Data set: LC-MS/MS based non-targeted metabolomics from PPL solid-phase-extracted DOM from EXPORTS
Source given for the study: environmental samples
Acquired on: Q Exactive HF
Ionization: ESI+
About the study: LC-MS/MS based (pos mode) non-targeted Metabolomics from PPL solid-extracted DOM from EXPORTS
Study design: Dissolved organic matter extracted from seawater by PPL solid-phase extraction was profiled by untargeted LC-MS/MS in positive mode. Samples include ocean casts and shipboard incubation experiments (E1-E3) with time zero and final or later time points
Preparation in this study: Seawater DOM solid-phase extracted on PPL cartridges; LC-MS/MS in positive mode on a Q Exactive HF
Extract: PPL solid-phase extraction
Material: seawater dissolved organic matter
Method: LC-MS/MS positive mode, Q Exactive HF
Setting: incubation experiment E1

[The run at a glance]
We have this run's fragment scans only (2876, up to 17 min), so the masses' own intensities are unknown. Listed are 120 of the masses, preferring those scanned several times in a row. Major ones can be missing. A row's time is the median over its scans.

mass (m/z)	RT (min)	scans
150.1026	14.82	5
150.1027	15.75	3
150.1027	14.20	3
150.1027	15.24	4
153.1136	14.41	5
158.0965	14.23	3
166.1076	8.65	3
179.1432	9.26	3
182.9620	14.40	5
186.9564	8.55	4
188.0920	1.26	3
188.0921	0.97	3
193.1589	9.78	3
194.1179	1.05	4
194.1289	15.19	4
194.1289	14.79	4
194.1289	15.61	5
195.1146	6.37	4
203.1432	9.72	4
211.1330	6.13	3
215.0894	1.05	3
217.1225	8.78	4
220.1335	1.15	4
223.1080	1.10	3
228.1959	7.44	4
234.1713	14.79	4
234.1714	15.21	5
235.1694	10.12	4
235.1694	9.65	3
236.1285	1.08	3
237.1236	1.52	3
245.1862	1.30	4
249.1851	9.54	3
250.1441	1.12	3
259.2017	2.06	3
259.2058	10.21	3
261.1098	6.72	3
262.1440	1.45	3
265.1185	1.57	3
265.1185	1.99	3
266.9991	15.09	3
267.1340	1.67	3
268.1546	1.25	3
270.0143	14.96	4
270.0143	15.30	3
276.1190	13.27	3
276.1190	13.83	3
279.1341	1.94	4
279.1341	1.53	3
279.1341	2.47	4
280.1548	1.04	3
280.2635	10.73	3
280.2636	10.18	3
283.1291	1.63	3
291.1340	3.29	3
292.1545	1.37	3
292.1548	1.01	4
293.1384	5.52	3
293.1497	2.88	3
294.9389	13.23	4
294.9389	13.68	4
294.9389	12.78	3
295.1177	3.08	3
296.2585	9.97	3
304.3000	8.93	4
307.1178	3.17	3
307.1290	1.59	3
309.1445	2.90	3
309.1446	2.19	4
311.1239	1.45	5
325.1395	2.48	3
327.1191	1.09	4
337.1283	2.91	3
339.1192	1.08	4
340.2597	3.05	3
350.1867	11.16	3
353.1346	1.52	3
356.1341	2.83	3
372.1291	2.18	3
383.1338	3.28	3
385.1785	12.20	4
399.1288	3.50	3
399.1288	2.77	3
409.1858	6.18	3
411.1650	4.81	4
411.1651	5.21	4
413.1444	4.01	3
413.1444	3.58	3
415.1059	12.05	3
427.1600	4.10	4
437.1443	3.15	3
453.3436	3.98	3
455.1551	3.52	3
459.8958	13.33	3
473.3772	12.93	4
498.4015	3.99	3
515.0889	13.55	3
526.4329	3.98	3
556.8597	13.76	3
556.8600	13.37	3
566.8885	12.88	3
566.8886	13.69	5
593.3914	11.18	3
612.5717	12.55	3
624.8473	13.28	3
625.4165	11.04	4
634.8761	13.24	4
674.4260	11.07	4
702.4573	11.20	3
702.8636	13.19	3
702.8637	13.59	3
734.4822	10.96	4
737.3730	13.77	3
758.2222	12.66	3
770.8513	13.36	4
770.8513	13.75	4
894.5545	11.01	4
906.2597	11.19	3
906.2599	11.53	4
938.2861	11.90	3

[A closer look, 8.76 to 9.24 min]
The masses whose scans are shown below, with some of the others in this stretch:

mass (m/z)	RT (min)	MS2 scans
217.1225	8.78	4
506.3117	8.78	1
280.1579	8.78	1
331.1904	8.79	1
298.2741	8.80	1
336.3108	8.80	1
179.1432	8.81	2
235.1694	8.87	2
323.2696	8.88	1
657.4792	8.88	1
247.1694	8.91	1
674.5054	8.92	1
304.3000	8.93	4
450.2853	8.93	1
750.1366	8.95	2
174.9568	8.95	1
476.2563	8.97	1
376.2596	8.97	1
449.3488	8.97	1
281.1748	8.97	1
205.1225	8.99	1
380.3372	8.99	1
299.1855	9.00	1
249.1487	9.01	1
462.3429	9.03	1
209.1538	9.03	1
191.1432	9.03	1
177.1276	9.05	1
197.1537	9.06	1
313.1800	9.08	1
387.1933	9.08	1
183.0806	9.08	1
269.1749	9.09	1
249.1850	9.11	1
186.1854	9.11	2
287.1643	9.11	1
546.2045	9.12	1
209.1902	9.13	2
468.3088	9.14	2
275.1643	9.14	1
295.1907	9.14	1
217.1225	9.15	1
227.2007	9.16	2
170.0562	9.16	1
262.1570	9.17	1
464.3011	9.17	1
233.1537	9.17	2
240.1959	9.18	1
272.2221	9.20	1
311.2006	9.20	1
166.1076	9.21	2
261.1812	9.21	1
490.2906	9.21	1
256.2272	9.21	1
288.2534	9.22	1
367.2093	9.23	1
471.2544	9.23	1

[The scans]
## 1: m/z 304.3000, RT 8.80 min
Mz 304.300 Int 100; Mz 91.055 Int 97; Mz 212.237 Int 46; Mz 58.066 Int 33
[M]+ of C21H38N: Benzododecinium, CCCCCCCCCCCC[N+](C)(C)Cc1ccccc1, or an isomer much like it. Class: Benzene and substituted derivatives.
Peak assignments:
- 58.066 = C3H8N+
- 91.055 = C7H7+
- 212.237 = C14H30N+ (loss of C7H8)
- 304.300 = precursor

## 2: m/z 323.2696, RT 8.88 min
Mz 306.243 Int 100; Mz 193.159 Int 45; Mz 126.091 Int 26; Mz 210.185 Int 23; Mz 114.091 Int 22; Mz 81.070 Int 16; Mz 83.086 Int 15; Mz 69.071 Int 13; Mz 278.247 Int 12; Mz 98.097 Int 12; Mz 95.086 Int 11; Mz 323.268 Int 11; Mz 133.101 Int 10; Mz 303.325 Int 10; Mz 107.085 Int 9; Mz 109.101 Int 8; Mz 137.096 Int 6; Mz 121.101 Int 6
Ion formula C19H35N2O2+; adduct and structure open.
Peak assignments:
- 69.071 = C5H9+
- 81.070 = C6H9+
- 83.086 = C6H11+
- 95.086 = C7H11+
- 98.097 = C6H12N+
- 107.085 = C8H11+
- 109.101 = C8H13+
- 114.091 = C6H12NO+
- 121.101 = C9H13+
- 126.091 = C7H12NO+
- 133.101 = C10H13+
- 137.096 = C9H13O+
- 193.159 = C13H21O+
- 306.243 = C19H32NO2+ (loss of NH3)
- 323.268 = precursor

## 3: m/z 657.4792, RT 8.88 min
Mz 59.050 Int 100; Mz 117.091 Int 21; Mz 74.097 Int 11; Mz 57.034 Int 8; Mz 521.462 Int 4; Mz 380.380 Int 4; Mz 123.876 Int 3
PPG (11), CC(O)COC(C)COC(C)COC(C)COC(C)COC(C)COC(C)COC(C)COC(C)COC(C)COC(C)CO; C33H68O12, [M+H]+. No standard was run.
Candidates for C33H68O12 [M+H]+, with the chance of each:
- 0.96 PPG (11), CC(O)COC(C)COC(C)COC(C)COC(C)COC(C)COC(C)COC(C)COC(C)COC(C)COC(C)CO
- 0.04 other
Peak assignments:
- 57.034 = C3H5O+
- 59.050 = C3H7O+
- 117.091 = C6H13O2+

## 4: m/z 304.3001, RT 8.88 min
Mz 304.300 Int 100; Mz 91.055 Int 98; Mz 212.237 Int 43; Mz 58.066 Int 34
[M]+ of C21H38N: Benzododecinium, CCCCCCCCCCCC[N+](C)(C)Cc1ccccc1, or an isomer much like it. Class: Benzene and substituted derivatives.
Peak assignments:
- 58.066 = C3H8N+
- 91.055 = C7H7+
- 212.237 = C14H30N+ (loss of C7H8)
- 304.300 = precursor

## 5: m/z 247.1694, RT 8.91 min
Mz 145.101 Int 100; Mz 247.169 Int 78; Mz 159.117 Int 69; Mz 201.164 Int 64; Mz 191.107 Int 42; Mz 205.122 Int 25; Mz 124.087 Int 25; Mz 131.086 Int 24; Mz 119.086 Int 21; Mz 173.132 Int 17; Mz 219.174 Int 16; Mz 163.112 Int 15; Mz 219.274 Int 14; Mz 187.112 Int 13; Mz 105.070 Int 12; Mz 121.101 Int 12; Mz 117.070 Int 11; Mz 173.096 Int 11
Ion formula C16H23O2+; adduct and structure open.
Peak assignments:
- 105.070 = C8H9+
- 117.070 = C9H9+
- 119.086 = C9H11+
- 121.101 = C9H13+
- 131.086 = C10H11+
- 145.101 = C11H13+
- 159.117 = C12H15+ (loss of C4H8O2)
- 163.112 = C11H15O+ (loss of C5H8O)
- 173.096 = C12H13O+ (loss of C4H10O)
- 187.112 = C13H15O+ (loss of C3H8O)
- 191.107 = C12H15O2+ (loss of C4H8)
- 201.164 = C15H21+ (loss of CH2O2)
- 205.122 = C13H17O2+ (loss of C3H6)
- 219.174 = C15H23O+ (loss of CO)
- 247.169 = precursor

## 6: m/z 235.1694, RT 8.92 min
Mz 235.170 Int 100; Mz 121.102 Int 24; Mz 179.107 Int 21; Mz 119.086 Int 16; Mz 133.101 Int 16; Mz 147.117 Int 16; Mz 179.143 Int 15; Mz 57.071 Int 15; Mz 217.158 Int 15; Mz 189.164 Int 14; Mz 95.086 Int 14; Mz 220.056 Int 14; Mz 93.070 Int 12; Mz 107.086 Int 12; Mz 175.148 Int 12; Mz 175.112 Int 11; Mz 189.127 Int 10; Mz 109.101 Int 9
Ion formula C15H23O2+; adduct and structure open.
Candidates for C15H22O2 [M+H]+, with the chance of each:
- 0.11 3,5-Ditert-butyl-4-hydroxybenzaldehyde, CC(C)(C)c1cc(C=O)cc(C(C)(C)C)c1O
- 0.04 3,5-Di-tert-butylsalicylaldehyde, CC(C)(C)c1cc(C=O)c(O)c(C(C)(C)C)c1
- 0.85 other
Peak assignments:
- 57.071 = C4H9+
- 93.070 = C7H9+
- 95.086 = C7H11+
- 107.086 = C8H11+
- 109.101 = C8H13+
- 119.086 = C9H11+
- 121.102 = C9H13+
- 133.101 = C10H13+
- 147.117 = C11H15+ (loss of C4H8O2)
- 175.112 = C12H15O+ (loss of C3H8O)
- 175.148 = C13H19+ (loss of C2H4O2)
- 179.107 = C11H15O2+ (loss of C4H8)
- 179.143 = C12H19O+ (loss of C3H4O)
- 189.127 = C13H17O+ (loss of C2H6O)
- 189.164 = C14H21+ (loss of CH2O2)
- 235.170 = precursor

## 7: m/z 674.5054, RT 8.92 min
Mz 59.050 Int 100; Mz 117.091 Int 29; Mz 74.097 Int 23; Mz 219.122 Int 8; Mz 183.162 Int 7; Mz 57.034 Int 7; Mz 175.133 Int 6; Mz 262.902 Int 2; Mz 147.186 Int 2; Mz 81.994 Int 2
Comes out with scan 3, and the two masses fit one molecule, C33H68O12, as [M+H]+ there and [M+NH4]+ here. So this ion is probably C33H72NO12+.
Peak assignments:
- 57.034 = C3H5O+
- 59.050 = C3H7O+
- 117.091 = C6H13O2+
- 175.133 = C9H19O3+

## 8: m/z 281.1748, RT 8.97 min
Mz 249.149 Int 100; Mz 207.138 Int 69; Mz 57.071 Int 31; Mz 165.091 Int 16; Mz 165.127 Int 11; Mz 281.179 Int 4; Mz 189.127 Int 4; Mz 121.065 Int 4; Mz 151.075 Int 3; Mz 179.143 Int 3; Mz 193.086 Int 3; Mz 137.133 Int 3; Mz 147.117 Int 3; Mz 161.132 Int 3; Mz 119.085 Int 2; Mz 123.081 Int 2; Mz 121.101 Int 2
Ion formula C16H25O4+; adduct and structure open.
Peak assignments:
- 57.071 = C4H9+
- 165.091 = C10H13O2+
- 165.127 = C11H17O+
- 207.138 = C13H19O2+ (loss of C3H6O2)
- 249.149 = C15H21O3+ (loss of CH4O)
- 281.179 = precursor

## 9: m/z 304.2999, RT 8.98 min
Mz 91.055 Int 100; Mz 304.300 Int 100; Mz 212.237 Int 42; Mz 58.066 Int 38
[M]+ of C21H38N: Benzododecinium, CCCCCCCCCCCC[N+](C)(C)Cc1ccccc1, or an isomer much like it.
Peak assignments:
- 58.066 = C3H8N+
- 91.055 = C7H7+
- 212.237 = C14H30N+ (loss of C7H8)
- 304.300 = precursor

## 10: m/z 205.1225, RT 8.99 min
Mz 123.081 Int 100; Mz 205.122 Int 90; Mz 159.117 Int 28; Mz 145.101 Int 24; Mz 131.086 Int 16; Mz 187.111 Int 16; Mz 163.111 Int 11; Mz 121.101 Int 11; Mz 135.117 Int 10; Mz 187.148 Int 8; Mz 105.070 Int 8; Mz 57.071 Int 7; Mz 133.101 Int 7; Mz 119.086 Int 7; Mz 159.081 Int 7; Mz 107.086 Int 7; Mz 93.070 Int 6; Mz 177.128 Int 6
Ion formula C13H17O2+; adduct and structure open.
Peak assignments:
- 57.071 = C4H9+
- 93.070 = C7H9+
- 105.070 = C8H9+
- 107.086 = C8H11+ (loss of C5H6O2)
- 119.086 = C9H11+ (loss of C4H6O2)
- 121.101 = C9H13+ (loss of C4H4O2)
- 123.081 = C8H11O+ (loss of C5H6O)
- 131.086 = C10H11+ (loss of C3H6O2)
- 133.101 = C10H13+ (loss of C3H4O2)
- 135.117 = C10H15+ (loss of C3H2O2)
- 145.101 = C11H13+ (loss of C2H4O2)
- 159.081 = C11H11O+ (loss of C2H6O)
- 159.117 = C12H15+ (loss of CH2O2)
- 163.111 = C11H15O+ (loss of C2H2O)
- 177.128 = C12H17O+ (loss of CO)
- 187.111 = C13H15O+ (loss of H2O)
- 205.122 = precursor

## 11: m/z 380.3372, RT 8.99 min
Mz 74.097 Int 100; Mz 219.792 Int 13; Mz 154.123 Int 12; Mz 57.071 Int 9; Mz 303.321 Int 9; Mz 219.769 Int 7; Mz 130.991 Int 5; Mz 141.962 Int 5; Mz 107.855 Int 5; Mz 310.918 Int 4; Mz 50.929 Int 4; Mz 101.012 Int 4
Small ions: 154.123 C9H16NO+, 74.097 C4H12N+.

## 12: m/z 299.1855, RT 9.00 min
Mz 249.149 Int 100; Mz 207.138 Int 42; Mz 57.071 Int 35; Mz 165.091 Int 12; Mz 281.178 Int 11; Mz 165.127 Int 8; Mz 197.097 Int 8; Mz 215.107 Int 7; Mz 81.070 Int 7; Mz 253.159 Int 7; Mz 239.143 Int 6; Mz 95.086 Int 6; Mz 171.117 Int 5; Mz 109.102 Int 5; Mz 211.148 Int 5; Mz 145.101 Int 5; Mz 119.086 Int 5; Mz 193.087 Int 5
C16H27O5+; most likely C16H26O5 as [M+H]+. No structure assigned.
Peak assignments:
- 57.071 = C4H9+
- 81.070 = C6H9+
- 95.086 = C7H11+
- 109.102 = C8H13+
- 119.086 = C9H11+
- 145.101 = C11H13+
- 165.091 = C10H13O2+
- 165.127 = C11H17O+
- 171.117 = C13H15+
- 197.097 = C14H13O+
- 207.138 = C13H19O2+ (loss of C3H8O3)
- 215.107 = C14H15O2+
- 249.149 = C15H21O3+

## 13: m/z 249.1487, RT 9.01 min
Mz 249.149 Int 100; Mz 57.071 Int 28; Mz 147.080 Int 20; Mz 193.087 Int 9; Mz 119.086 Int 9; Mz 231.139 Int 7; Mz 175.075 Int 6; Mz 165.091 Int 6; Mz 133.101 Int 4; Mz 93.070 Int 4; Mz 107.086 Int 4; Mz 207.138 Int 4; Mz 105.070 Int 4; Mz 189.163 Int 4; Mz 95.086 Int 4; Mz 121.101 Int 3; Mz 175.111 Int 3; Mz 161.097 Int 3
Ion formula C15H21O3+; adduct and structure open.
Peak assignments:
- 57.071 = C4H9+
- 93.070 = C7H9+
- 95.086 = C7H11+
- 105.070 = C8H9+
- 107.086 = C8H11+
- 119.086 = C9H11+
- 121.101 = C9H13+
- 133.101 = C10H13+
- 147.080 = C10H11O+
- 161.097 = C11H13O+ (loss of C4H8O2)
- 165.091 = C10H13O2+ (loss of C5H8O)
- 175.075 = C11H11O2+ (loss of C4H10O)
- 175.111 = C12H15O+ (loss of C3H6O2)
- 193.087 = C11H13O3+ (loss of C4H8)
- 231.139 = C15H19O2+ (loss of H2O)
- 249.149 = precursor

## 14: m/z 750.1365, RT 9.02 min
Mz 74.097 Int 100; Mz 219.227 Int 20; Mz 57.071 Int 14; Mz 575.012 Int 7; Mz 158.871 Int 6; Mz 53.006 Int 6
Small ions: 74.097 C4H12N+, 57.071 C4H9+.

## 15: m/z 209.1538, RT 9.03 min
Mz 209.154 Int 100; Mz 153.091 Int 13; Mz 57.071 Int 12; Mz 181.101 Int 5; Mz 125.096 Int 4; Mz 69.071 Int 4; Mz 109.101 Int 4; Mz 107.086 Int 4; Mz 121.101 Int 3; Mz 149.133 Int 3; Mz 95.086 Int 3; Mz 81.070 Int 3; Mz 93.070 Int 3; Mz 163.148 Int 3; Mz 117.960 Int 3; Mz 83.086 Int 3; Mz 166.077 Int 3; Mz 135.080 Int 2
Ion formula C13H21O2+; adduct and structure open.
Peak assignments:
- 57.071 = C4H9+
- 69.071 = C5H9+
- 81.070 = C6H9+
- 83.086 = C6H11+
- 93.070 = C7H9+
- 95.086 = C7H11+
- 107.086 = C8H11+
- 109.101 = C8H13+
- 121.101 = C9H13+ (loss of C4H8O2)
- 125.096 = C8H13O+ (loss of C5H8O)
- 135.080 = C9H11O+ (loss of C4H10O)
- 149.133 = C11H17+ (loss of C2H4O2)
- 153.091 = C9H13O2+ (loss of C4H8)
- 163.148 = C12H19+ (loss of CH2O2)
- 209.154 = precursor

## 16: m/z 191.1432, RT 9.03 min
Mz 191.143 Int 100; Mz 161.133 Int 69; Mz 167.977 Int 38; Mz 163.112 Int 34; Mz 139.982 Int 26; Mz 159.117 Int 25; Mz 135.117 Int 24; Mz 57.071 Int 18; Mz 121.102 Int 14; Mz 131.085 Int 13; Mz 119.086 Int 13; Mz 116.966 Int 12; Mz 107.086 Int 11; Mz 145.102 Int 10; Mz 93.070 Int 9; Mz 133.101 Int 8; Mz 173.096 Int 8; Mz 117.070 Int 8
Ion formula C13H19O+; adduct and structure open. Possibly formed in the source.
Peak assignments:
- 57.071 = C4H9+
- 93.070 = C7H9+ (loss of C6H10O)
- 107.086 = C8H11+ (loss of C5H8O)
- 117.070 = C9H9+ (loss of C4H10O)
- 119.086 = C9H11+ (loss of C4H8O)
- 121.102 = C9H13+ (loss of C4H6O)
- 131.085 = C10H11+ (loss of C3H8O)
- 133.101 = C10H13+ (loss of C3H6O)
- 135.117 = C10H15+ (loss of C3H4O)
- 145.102 = C11H13+ (loss of C2H6O)
- 159.117 = C12H15+ (loss of CH4O)
- 161.133 = C12H17+ (loss of CH2O)
- 163.112 = C11H15O+ (loss of C2H4)
- 191.143 = precursor

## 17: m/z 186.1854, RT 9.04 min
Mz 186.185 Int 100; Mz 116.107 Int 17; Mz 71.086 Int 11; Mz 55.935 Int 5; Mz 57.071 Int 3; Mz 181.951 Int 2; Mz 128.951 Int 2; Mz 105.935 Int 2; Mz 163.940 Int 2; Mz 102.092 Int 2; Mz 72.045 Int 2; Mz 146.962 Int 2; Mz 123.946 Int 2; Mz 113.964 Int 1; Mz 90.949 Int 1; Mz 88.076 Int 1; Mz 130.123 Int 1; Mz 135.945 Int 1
C11H24NO+; most likely C11H23NO as [M+H]+. No structure assigned.
Candidates for C11H23NO [M+H]+, with the chance of each:
- 0.16 3-methyl-N-(2-methylbutyl)pentanamide, CCC(C)CNC(=O)CC(C)CC
- 0.15 CCC(C)CNC(=O)C(C)C(C)C (in silico)
- 0.04 N-[(2S)-2-methylbutyl]hexanamide, CCCCCC(=O)NCC(C)CC
- 0.65 other
Peak assignments:
- 57.071 = C4H9+
- 71.086 = C5H11+
- 72.045 = C3H6NO+
- 88.076 = C4H10NO+ (loss of C7H14)
- 102.092 = C5H12NO+ (loss of C6H12)
- 116.107 = C6H14NO+ (loss of C5H10)
- 130.123 = C7H16NO+ (loss of C4H8)
- 186.185 = precursor

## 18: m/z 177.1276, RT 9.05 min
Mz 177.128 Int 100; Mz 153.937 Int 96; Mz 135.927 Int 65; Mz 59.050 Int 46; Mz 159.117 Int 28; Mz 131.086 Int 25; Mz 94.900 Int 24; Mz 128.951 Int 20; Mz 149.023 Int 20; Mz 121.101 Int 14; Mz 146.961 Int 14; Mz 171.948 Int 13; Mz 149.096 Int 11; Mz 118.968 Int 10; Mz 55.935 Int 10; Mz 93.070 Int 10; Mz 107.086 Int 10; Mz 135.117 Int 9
C12H17O+; most likely C12H16O as [M+H]+. No structure assigned. Much of the strong signal is not assigned to this ion.

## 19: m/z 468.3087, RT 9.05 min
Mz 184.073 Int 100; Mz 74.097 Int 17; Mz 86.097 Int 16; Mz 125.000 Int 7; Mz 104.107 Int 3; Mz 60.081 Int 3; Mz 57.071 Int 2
[M+H]+ of LPC 14:0, C22H46NO7P (rule-based lipid annotation).
Peak assignments:
- 74.097 = C4H12N+
- 86.097 = C5H12N+
- 125.000 = C2H6O4P+
- 184.073 = C5H15NO4P+

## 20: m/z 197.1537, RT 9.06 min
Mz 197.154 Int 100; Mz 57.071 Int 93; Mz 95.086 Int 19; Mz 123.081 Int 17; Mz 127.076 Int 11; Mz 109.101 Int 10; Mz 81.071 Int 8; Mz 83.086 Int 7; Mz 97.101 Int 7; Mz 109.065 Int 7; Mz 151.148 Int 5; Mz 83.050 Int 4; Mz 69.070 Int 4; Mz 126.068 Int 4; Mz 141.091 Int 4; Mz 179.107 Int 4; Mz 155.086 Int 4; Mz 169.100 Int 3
C12H21O2+; most likely C12H20O2 as [M+H]+. No structure assigned.
Peak assignments:
- 57.071 = C4H9+
- 69.070 = C5H9+
- 81.071 = C6H9+
- 83.050 = C5H7O+
- 83.086 = C6H11+
- 95.086 = C7H11+
- 97.101 = C7H13+
- 109.065 = C7H9O+ (loss of C5H12O)
- 109.101 = C8H13+ (loss of C4H8O2)
- 123.081 = C8H11O+ (loss of C4H10O)
- 127.076 = C7H11O2+ (loss of C5H10)
- 141.091 = C8H13O2+ (loss of C4H8)
- 151.148 = C11H19+ (loss of CH2O2)
- 197.154 = precursor

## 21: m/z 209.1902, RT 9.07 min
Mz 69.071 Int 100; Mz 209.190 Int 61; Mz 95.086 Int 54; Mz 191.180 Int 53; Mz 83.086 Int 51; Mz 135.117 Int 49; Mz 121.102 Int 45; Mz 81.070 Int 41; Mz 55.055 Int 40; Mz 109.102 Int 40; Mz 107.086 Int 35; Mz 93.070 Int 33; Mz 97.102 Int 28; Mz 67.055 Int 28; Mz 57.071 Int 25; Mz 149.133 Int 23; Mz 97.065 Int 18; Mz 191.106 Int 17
Ion formula C14H25O+; adduct and structure open.
Peak assignments:
- 55.055 = C4H7+
- 57.071 = C4H9+
- 67.055 = C5H7+
- 69.071 = C5H9+
- 81.070 = C6H9+
- 83.086 = C6H11+
- 93.070 = C7H9+
- 95.086 = C7H11+
- 97.065 = C6H9O+
- 97.102 = C7H13+
- 107.086 = C8H11+
- 109.102 = C8H13+
- 121.102 = C9H13+ (loss of C5H12O)
- 135.117 = C10H15+ (loss of C4H10O)
- 149.133 = C11H17+ (loss of C3H8O)
- 191.180 = C14H23+ (loss of H2O)
- 209.190 = precursor

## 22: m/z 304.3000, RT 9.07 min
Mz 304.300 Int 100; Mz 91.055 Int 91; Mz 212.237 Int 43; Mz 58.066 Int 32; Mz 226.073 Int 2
[M]+ of C21H38N: Benzododecinium, CCCCCCCCCCCC[N+](C)(C)Cc1ccccc1, or an isomer much like it.
Peak assignments:
- 58.066 = C3H8N+
- 91.055 = C7H7+
- 212.237 = C14H30N+ (loss of C7H8)
- 304.300 = precursor

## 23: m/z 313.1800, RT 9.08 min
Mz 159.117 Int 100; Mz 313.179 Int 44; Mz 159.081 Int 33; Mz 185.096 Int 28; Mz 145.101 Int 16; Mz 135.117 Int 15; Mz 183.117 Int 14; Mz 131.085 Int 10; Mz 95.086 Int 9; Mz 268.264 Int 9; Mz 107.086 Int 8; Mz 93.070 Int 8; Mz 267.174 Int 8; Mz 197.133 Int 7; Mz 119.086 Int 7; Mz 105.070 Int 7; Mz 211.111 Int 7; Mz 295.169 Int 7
Ion formula C20H25O3+; adduct and structure open.
Peak assignments:
- 93.070 = C7H9+
- 95.086 = C7H11+
- 105.070 = C8H9+
- 107.086 = C8H11+
- 119.086 = C9H11+
- 131.085 = C10H11+
- 135.117 = C10H15+
- 145.101 = C11H13+
- 159.081 = C11H11O+
- 159.117 = C12H15+
- 183.117 = C14H15+
- 185.096 = C13H13O+
- 197.133 = C15H17+
- 295.169 = C20H23O2+ (loss of H2O)
- 313.179 = precursor

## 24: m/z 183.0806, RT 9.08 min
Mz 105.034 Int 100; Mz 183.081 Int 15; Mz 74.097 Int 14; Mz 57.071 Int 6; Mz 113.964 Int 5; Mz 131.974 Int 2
Benzophenone, O=C(c1ccccc1)c1ccccc1; C13H10O, [M+H]+. No standard was run. Class: Benzene and substituted derivatives.
Candidates for C13H10O [M+H]+, with the chance of each:
- 0.96 Benzophenone, O=C(c1ccccc1)c1ccccc1
- 0.04 other
Peak assignments:
- 105.034 = C7H5O+ benzoyl
- 183.081 = precursor

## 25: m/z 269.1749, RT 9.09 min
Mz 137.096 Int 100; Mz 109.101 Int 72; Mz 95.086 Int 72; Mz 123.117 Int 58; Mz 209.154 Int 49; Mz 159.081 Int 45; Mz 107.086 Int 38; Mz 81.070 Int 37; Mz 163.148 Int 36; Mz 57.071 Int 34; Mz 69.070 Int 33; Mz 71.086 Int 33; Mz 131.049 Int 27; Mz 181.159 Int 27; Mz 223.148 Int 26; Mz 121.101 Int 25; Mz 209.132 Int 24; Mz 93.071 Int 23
Ion formula C15H25O4+; adduct and structure open.
Peak assignments:
- 57.071 = C4H9+
- 69.070 = C5H9+
- 71.086 = C5H11+
- 81.070 = C6H9+
- 93.071 = C7H9+
- 95.086 = C7H11+
- 107.086 = C8H11+
- 109.101 = C8H13+
- 121.101 = C9H13+
- 123.117 = C9H15+
- 131.049 = C9H7O+
- 137.096 = C9H13O+
- 163.148 = C12H19+
- 181.159 = C12H21O+ (loss of C3H4O3)
- 209.154 = C13H21O2+ (loss of C2H4O2)

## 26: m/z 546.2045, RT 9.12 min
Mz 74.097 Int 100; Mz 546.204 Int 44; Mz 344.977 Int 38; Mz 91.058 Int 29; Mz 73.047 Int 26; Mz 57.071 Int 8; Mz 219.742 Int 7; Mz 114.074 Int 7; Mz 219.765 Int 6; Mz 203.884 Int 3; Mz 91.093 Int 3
Small ions: 74.097 C4H12N+, 57.071 C4H9+.

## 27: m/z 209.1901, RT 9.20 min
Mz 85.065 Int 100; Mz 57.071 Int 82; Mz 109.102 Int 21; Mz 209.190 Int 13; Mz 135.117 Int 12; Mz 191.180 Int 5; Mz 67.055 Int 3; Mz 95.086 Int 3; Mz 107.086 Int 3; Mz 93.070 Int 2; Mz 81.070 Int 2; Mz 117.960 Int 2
Ion formula C14H25O+; adduct and structure open.
Candidates for C14H24O [M+H]+, with the chance of each:
- 0.21 7,11-dimethyldodeca-6,10-dien-5-one, CCCCC(=O)C=C(C)CCC=C(C)C
- 0.03 2,6,10-trimethylundeca-5,9-dien-4-one, CC(C)=CCCC(C)=CC(=O)CC(C)C
- 0.76 other
Peak assignments:
- 57.071 = C4H9+
- 85.065 = C5H9O+
- 109.102 = C8H13+
- 135.117 = C10H15+ (loss of C4H10O)
- 191.180 = C14H23+ (loss of H2O)
- 209.190 = precursor

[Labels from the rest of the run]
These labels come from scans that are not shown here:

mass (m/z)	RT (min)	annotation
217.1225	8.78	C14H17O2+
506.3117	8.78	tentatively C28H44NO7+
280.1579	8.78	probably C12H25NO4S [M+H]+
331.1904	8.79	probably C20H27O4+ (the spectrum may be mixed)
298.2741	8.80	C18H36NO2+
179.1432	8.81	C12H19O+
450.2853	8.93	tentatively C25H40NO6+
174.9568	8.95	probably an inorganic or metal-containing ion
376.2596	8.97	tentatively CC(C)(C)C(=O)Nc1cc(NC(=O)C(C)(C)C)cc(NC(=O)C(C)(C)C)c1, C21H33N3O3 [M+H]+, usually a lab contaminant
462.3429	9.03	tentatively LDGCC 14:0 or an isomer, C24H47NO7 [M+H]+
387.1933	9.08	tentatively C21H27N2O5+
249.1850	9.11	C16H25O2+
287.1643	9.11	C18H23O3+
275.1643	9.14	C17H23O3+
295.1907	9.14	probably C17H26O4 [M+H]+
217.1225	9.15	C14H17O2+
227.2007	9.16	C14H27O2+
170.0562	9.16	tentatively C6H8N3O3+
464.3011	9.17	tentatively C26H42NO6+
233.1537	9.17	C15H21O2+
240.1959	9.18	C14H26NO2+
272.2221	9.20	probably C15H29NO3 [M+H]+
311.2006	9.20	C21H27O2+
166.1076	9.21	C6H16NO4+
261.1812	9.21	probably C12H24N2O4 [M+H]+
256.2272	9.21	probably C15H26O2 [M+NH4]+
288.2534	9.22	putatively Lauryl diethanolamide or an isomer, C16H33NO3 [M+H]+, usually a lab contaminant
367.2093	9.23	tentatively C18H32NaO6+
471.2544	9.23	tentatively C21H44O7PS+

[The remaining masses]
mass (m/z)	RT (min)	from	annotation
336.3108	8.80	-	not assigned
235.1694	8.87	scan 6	C15H23O2+
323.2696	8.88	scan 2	C19H35N2O2+
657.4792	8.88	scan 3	PPG (11), C33H68O12 [M+H]+, usually a lab contaminant
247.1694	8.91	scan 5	C16H23O2+
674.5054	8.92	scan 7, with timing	probably [M+NH4]+ of the molecule that gives 657.4792 (PPG (11)), usually a lab contaminant
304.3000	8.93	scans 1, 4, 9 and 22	Benzododecinium or an isomer, C21H38N [M]+, usually a lab contaminant
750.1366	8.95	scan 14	not assigned
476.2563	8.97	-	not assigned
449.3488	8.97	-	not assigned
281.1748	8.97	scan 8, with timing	probably [M+H-H2O]+ of the molecule that gives 299.1855 (C16H26O5)
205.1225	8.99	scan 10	C13H17O2+
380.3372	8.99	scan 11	not assigned
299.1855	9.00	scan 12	probably C16H26O5 [M+H]+
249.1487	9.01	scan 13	C15H21O3+
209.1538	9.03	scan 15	C13H21O2+
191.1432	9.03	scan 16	C13H19O+
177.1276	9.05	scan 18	probably C12H16O [M+H]+ (the spectrum may be mixed)
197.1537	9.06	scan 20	probably C12H20O2 [M+H]+
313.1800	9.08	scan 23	C20H25O3+
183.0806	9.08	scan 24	Benzophenone, C13H10O [M+H]+, usually a lab contaminant
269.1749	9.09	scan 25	C15H25O4+
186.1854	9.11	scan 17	probably C11H23NO [M+H]+
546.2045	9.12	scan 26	not assigned
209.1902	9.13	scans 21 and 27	C14H25O+
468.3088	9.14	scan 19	LPC 14:0, C22H46NO7P [M+H]+
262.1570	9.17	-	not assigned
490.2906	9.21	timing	probably [M+Na]+ of the molecule that gives 468.3088 (LPC 14:0)

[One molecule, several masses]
- At 8.88 min, 2 masses probably come from one molecule, PPG (11) (C33H68O12), usually a lab contaminant: 657.4792 [M+H]+ and 674.5054 [M+NH4]+.
- At 9.00 min, 2 masses probably come from one molecule, C16H26O5: 299.1855 [M+H]+ and 281.1748 [M+H-H2O]+.
- At 9.14 min, 2 masses probably come from one molecule, LPC 14:0 (C22H46NO7P): 468.3088 [M+H]+ and 490.2906 [M+Na]+.